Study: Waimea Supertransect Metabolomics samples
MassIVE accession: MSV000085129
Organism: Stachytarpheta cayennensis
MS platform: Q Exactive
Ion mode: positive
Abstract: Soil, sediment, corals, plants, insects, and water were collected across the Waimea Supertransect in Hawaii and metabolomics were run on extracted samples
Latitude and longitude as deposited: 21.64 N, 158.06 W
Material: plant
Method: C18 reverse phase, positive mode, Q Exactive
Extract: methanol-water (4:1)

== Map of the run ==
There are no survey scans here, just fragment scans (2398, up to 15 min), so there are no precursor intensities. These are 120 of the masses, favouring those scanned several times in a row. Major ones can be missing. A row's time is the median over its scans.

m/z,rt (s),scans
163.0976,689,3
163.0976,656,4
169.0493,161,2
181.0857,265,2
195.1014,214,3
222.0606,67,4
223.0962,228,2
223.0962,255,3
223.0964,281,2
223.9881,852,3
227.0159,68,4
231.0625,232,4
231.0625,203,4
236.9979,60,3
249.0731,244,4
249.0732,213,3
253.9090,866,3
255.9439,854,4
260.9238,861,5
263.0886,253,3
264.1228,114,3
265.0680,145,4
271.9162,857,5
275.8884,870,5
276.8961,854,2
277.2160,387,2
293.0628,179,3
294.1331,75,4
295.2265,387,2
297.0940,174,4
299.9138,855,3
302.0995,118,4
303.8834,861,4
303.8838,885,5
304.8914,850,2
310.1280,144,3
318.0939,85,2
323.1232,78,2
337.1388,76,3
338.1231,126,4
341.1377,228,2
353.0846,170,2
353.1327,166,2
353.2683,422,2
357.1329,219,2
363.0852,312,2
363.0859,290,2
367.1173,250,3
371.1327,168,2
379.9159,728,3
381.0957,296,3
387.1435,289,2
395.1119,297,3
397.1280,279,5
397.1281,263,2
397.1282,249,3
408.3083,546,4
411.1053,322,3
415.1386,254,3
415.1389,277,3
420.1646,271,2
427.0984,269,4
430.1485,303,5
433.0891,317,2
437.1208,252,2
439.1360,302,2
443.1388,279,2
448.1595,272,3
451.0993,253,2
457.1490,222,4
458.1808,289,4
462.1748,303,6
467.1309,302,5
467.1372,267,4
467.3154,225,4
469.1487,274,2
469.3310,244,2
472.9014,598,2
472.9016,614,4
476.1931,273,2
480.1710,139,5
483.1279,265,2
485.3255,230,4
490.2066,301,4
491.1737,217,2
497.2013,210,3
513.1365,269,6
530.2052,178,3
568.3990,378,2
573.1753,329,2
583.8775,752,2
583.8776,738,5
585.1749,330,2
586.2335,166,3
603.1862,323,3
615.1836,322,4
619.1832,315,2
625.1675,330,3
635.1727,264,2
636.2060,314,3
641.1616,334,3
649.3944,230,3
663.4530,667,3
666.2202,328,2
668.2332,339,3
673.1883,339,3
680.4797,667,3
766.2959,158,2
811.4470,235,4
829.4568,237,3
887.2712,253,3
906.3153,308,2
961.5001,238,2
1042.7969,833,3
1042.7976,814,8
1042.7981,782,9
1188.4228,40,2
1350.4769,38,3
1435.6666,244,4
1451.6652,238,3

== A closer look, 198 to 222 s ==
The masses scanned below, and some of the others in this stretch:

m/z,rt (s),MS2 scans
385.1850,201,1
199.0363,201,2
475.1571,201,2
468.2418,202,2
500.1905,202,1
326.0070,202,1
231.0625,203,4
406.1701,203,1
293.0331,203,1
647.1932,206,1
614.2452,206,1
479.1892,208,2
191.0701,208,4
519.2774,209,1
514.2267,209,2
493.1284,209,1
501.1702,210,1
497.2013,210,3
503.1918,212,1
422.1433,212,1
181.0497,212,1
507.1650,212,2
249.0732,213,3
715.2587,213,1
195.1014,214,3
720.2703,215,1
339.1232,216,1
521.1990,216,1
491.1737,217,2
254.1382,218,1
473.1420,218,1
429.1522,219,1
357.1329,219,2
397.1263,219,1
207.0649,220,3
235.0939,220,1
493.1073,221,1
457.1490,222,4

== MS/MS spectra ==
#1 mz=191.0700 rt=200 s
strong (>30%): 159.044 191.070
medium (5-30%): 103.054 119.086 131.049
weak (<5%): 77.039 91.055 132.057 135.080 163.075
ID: Composition C11H11O3+; not identified further.
Assigned peaks: 191.070 = precursor; 159.044 = C10H7O2+ (loss of CH4O); 131.049 = C9H7O+ (loss of C2H4O2); 119.086 = C9H11+ (loss of C2O3); 103.054 = C8H7+ (loss of C3H4O3)

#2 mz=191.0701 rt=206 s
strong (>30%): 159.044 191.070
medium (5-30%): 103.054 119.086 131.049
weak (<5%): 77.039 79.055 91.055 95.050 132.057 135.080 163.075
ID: Composition C11H11O3+; not identified further.
Assigned peaks: 191.070 = precursor; 159.044 = C10H7O2+ (loss of CH4O); 131.049 = C9H7O+ (loss of C2H4O2); 119.086 = C9H11+ (loss of C2O3); 103.054 = C8H7+ (loss of C3H4O3)

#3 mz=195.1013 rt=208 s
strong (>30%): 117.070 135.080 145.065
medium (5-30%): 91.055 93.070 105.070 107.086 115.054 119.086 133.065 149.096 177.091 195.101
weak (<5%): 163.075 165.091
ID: Composition C11H15O3+; not identified further.
Assigned peaks: 195.101 = precursor; 177.091 = C11H13O2+ (loss of H2O); 149.096 = C10H13O+ (loss of CH2O2); 145.065 = C10H9O+; 135.080 = C9H11O+ (loss of C2H4O2); 133.065 = C9H9O+ (loss of C2H6O2); 119.086 = C9H11+ (loss of C2H4O3); 117.070 = C9H9+ (loss of C2H6O3); 115.054 = C9H7+; 107.086 = C8H11+ (loss of C3H4O3); 105.070 = C8H9+ (loss of C3H6O3); 93.070 = C7H9+ (loss of C4H6O3); 91.055 = C7H7+ (loss of C4H8O3)

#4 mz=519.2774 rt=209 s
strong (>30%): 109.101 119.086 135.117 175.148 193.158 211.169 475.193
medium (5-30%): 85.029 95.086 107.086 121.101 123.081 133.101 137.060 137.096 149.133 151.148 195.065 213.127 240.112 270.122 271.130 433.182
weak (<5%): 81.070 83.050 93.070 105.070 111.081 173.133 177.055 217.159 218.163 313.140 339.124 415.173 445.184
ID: Likely formula C25H42O11 ([M+H]+, ion C25H43O11+). Class: Fatty Acyls.
Assigned peaks: 213.127 = C15H17O+; 211.169 = C13H23O2+; 195.065 = C10H11O4+; 193.158 = C13H21O+; 175.148 = C13H19+; 173.133 = C13H17+; 151.148 = C11H19+; 149.133 = C11H17+; 137.096 = C9H13O+; 137.060 = C8H9O2+; 135.117 = C10H15+; 133.101 = C10H13+; 123.081 = C8H11O+; 121.101 = C9H13+; 119.086 = C9H11+; 109.101 = C8H13+; 107.086 = C8H11+; 105.070 = C8H9+; 95.086 = C7H11+; 85.029 = C4H5O2+; 81.070 = C6H9+

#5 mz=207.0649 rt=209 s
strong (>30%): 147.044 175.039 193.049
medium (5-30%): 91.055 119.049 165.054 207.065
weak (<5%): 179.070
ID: Composition C11H11O4+; not identified further.
Assigned peaks: 207.065 = precursor; 193.049 = C10H9O4+ (loss of CH2); 175.039 = C10H7O3+ (loss of CH4O); 165.054 = C9H9O3+ (loss of C2H2O); 147.044 = C9H7O2+ (loss of C2H4O2); 119.049 = C8H7O+ (loss of C3H4O3); 91.055 = C7H7+ (loss of C4H4O4)

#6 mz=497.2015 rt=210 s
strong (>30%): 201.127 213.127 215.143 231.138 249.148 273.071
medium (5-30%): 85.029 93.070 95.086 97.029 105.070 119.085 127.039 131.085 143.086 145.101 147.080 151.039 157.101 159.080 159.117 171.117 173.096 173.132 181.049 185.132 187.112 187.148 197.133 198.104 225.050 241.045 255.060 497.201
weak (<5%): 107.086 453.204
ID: Composition C24H33O11+; not identified further.
Assigned peaks: 497.201 = precursor; 249.148 = C15H21O3+; 231.138 = C15H19O2+; 215.143 = C15H19O+; 213.127 = C15H17O+; 201.127 = C14H17O+; 197.133 = C15H17+; 187.148 = C14H19+; 187.112 = C13H15O+; 185.132 = C14H17+; 181.049 = C9H9O4+; 173.132 = C13H17+; 173.096 = C12H13O+; 171.117 = C13H15+; 159.117 = C12H15+; 159.080 = C11H11O+; 157.101 = C12H13+; 151.039 = C8H7O3+; 147.080 = C10H11O+; 145.101 = C11H13+; 143.086 = C11H11+; 131.085 = C10H11+; 127.039 = C6H7O3+; 119.085 = C9H11+; 107.086 = C8H11+; 105.070 = C8H9+; 97.029 = C5H5O2+; 95.086 = C7H11+; 93.070 = C7H9+; 85.029 = C4H5O2+

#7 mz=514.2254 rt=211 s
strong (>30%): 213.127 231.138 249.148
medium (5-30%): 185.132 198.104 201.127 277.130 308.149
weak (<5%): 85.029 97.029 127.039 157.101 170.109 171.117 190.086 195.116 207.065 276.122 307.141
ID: Composition C22H37NNaO11+; not identified further. Another ion of the same compound would help confirm this.
Assigned peaks: 308.149 = C16H22NO5+; 277.130 = C15H19NO4+•; 249.148 = C15H21O3+; 231.138 = C15H19O2+; 213.127 = C15H17O+; 201.127 = C14H17O+; 198.104 = C14H14O+•; 185.132 = C14H17+; 157.101 = C12H13+; 127.039 = C6H7O3+; 97.029 = C5H5O2+

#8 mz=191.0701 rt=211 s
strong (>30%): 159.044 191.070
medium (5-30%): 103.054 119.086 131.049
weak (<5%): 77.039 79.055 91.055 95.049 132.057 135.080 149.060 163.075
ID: Composition C11H11O3+; not identified further.
Assigned peaks: 191.070 = precursor; 159.044 = C10H7O2+ (loss of CH4O); 131.049 = C9H7O+ (loss of C2H4O2); 119.086 = C9H11+ (loss of C2O3); 103.054 = C8H7+ (loss of C3H4O3)

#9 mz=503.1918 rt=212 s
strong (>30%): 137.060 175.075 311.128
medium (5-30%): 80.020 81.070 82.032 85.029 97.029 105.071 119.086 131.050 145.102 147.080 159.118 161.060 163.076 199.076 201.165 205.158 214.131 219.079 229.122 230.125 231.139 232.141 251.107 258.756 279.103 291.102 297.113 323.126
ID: Composition C26H31O10+; not identified further.
Assigned peaks: 311.128 = C19H19O4+ (loss of C7H12O6); 297.113 = C18H17O4+; 291.102 = C19H15O3+; 279.103 = C18H15O3+; 251.107 = C17H15O2+; 231.139 = C15H19O2+; 229.122 = C15H17O2+; 205.158 = C14H21O+; 201.165 = C15H21+; 199.076 = C13H11O2+; 175.075 = C11H11O2+; 163.076 = C10H11O2+; 161.060 = C10H9O2+; 147.080 = C10H11O+; 145.102 = C11H13+; 137.060 = C8H9O2+; 131.050 = C9H7O+; 119.086 = C9H11+; 105.071 = C8H9+; 97.029 = C5H5O2+; 85.029 = C4H5O2+; 81.070 = C6H9+

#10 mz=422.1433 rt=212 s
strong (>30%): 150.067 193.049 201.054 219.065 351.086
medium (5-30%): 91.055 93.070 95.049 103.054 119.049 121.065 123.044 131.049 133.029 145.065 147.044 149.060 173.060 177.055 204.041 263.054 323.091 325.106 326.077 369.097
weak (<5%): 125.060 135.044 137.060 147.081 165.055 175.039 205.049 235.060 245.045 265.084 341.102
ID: Likely formula C20H20O9 ([M+NH4]+, ion C20H24NO9+).
Possible structures for C20H20O9 [M+NH4]+ (probability): COc1cc(C(O)C(Oc2ccc(C=CC(=O)O)cc2OC)C(=O)O)ccc1O (in silico) (0.18); none of these (0.82)
Assigned peaks: 369.097 = C20H17O7+ (loss of 2 H2O + NH3); 351.086 = C20H15O6+; 323.091 = C19H15O5+; 245.045 = C13H9O5+ (loss of C7H15NO4); 235.060 = C12H11O5+ (loss of C8H13NO4); 219.065 = C12H11O4+; 205.049 = C11H9O4+; 204.041 = C11H8O4+•; 201.054 = C12H9O3+; 193.049 = C10H9O4+; 177.055 = C10H9O3+; 175.039 = C10H7O3+; 173.060 = C11H9O2+; 165.055 = C9H9O3+; 150.067 = C9H10O2+•; 149.060 = C9H9O2+; 147.044 = C9H7O2+; 145.065 = C10H9O+; 133.029 = C8H5O2+; 131.049 = C9H7O+; 123.044 = C7H7O2+; 121.065 = C8H9O+; 119.049 = C8H7O+; 103.054 = C8H7+; 95.049 = C6H7O+; 93.070 = C7H9+; 91.055 = C7H7+

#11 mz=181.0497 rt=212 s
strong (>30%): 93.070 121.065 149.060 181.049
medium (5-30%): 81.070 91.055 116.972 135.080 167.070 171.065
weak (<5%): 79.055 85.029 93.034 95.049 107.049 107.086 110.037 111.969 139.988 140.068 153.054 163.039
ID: Best ion formula, uncertain: C9H9O4+. This scan alone may not settle the call.
Assigned peaks: 181.049 = precursor; 163.039 = C9H7O3+ (loss of H2O); 107.049 = C7H7O+ (loss of C2H2O3); 95.049 = C6H7O+ (loss of C3H2O3); 93.070 = C7H9+ (loss of C2O4); 91.055 = C7H7+ (loss of C2H2O4); 81.070 = C6H9+ (loss of C3O4)

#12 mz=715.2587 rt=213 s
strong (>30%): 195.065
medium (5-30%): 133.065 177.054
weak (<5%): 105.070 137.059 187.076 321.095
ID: Composition C36H43O15+; not identified further.
Assigned peaks: 195.065 = C10H11O4+; 177.054 = C10H9O3+; 133.065 = C9H9O+

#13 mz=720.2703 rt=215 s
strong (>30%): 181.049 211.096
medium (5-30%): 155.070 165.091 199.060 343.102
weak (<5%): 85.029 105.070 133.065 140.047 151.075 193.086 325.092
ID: C31H46NO18+ fits the precursor's mass; [M+NH4]+ of C31H42O18. Structure not assigned.
Assigned peaks: 343.102 = C15H19O9+; 325.092 = C15H17O8+; 211.096 = C11H15O4+; 199.060 = C9H11O5+; 193.086 = C11H13O3+; 181.049 = C9H9O4+; 165.091 = C10H13O2+; 155.070 = C8H11O3+; 105.070 = C8H9+

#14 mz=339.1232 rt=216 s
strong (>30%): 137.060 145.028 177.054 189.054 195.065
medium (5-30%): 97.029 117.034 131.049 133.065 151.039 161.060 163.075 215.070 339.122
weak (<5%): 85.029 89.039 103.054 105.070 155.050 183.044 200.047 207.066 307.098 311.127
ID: Likely formula C20H18O5 ([M+H]+, ion C20H19O5+).
Assigned peaks: 339.122 = precursor; 215.070 = C13H11O3+ (loss of C7H8O2); 207.066 = C11H11O4+ (loss of C9H8O); 195.065 = C10H11O4+ (loss of C10H8O); 189.054 = C11H9O3+ (loss of C9H10O2); 177.054 = C10H9O3+ (loss of C10H10O2); 163.075 = C10H11O2+ (loss of C10H8O3); 161.060 = C10H9O2+ (loss of C10H10O3); 151.039 = C8H7O3+ (loss of C12H12O2); 145.028 = C9H5O2+ (loss of C11H14O3); 137.060 = C8H9O2+; 133.065 = C9H9O+; 131.049 = C9H7O+; 117.034 = C8H5O+; 105.070 = C8H9+; 103.054 = C8H7+; 97.029 = C5H5O2+

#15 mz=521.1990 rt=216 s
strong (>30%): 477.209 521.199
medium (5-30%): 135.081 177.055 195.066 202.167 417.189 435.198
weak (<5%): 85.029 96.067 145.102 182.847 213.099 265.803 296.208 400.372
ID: Composition C24H34NaO11+; not identified further.
Assigned peaks: 521.199 = precursor; 477.209 = C23H34NaO9+ (loss of CO2); 435.198 = C21H32NaO8+ (loss of C3H2O3); 417.189 = C21H30NaO7+ (loss of C3H4O4); 195.066 = C10H11O4+; 177.055 = C10H9O3+; 145.102 = C11H13+; 135.081 = C9H11O+; 85.029 = C4H5O2+

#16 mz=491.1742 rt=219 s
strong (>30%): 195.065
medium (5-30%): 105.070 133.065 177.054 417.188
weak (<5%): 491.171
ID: Ranked ion formulas (unconfirmed): C26H27N4O4S+ 0.24. Fragments with one fitting formula: 105.070 C8H9+.

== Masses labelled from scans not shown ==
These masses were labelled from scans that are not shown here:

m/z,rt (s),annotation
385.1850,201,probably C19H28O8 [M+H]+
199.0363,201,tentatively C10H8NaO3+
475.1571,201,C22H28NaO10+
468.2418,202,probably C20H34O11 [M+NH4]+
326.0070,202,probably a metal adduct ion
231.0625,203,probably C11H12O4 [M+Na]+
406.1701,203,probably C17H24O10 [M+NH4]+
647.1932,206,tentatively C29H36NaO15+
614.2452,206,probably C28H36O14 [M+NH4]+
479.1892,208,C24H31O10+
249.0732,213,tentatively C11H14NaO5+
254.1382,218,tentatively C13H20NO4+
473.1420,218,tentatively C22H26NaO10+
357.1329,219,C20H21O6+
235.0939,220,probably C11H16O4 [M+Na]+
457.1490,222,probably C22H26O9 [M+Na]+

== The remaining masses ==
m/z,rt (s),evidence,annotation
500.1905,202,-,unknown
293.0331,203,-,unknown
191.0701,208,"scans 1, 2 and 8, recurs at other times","C11H11O3+ (perhaps background, or a peak's tail)"
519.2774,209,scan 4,probably C25H42O11 [M+H]+
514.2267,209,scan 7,probably C22H37NNaO11+
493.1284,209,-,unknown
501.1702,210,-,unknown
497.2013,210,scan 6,C24H33O11+
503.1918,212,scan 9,C26H31O10+
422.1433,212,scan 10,probably C20H20O9 [M+NH4]+
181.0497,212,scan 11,tentatively C9H9O4+
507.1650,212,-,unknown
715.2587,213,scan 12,C36H43O15+
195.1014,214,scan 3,C11H15O3+
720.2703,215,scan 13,probably C31H42O18 [M+NH4]+
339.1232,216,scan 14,probably C20H18O5 [M+H]+
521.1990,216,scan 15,C24H34NaO11+
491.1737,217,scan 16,unknown
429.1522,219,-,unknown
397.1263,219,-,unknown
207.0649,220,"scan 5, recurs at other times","C11H11O4+ (perhaps background, or a peak's tail)"
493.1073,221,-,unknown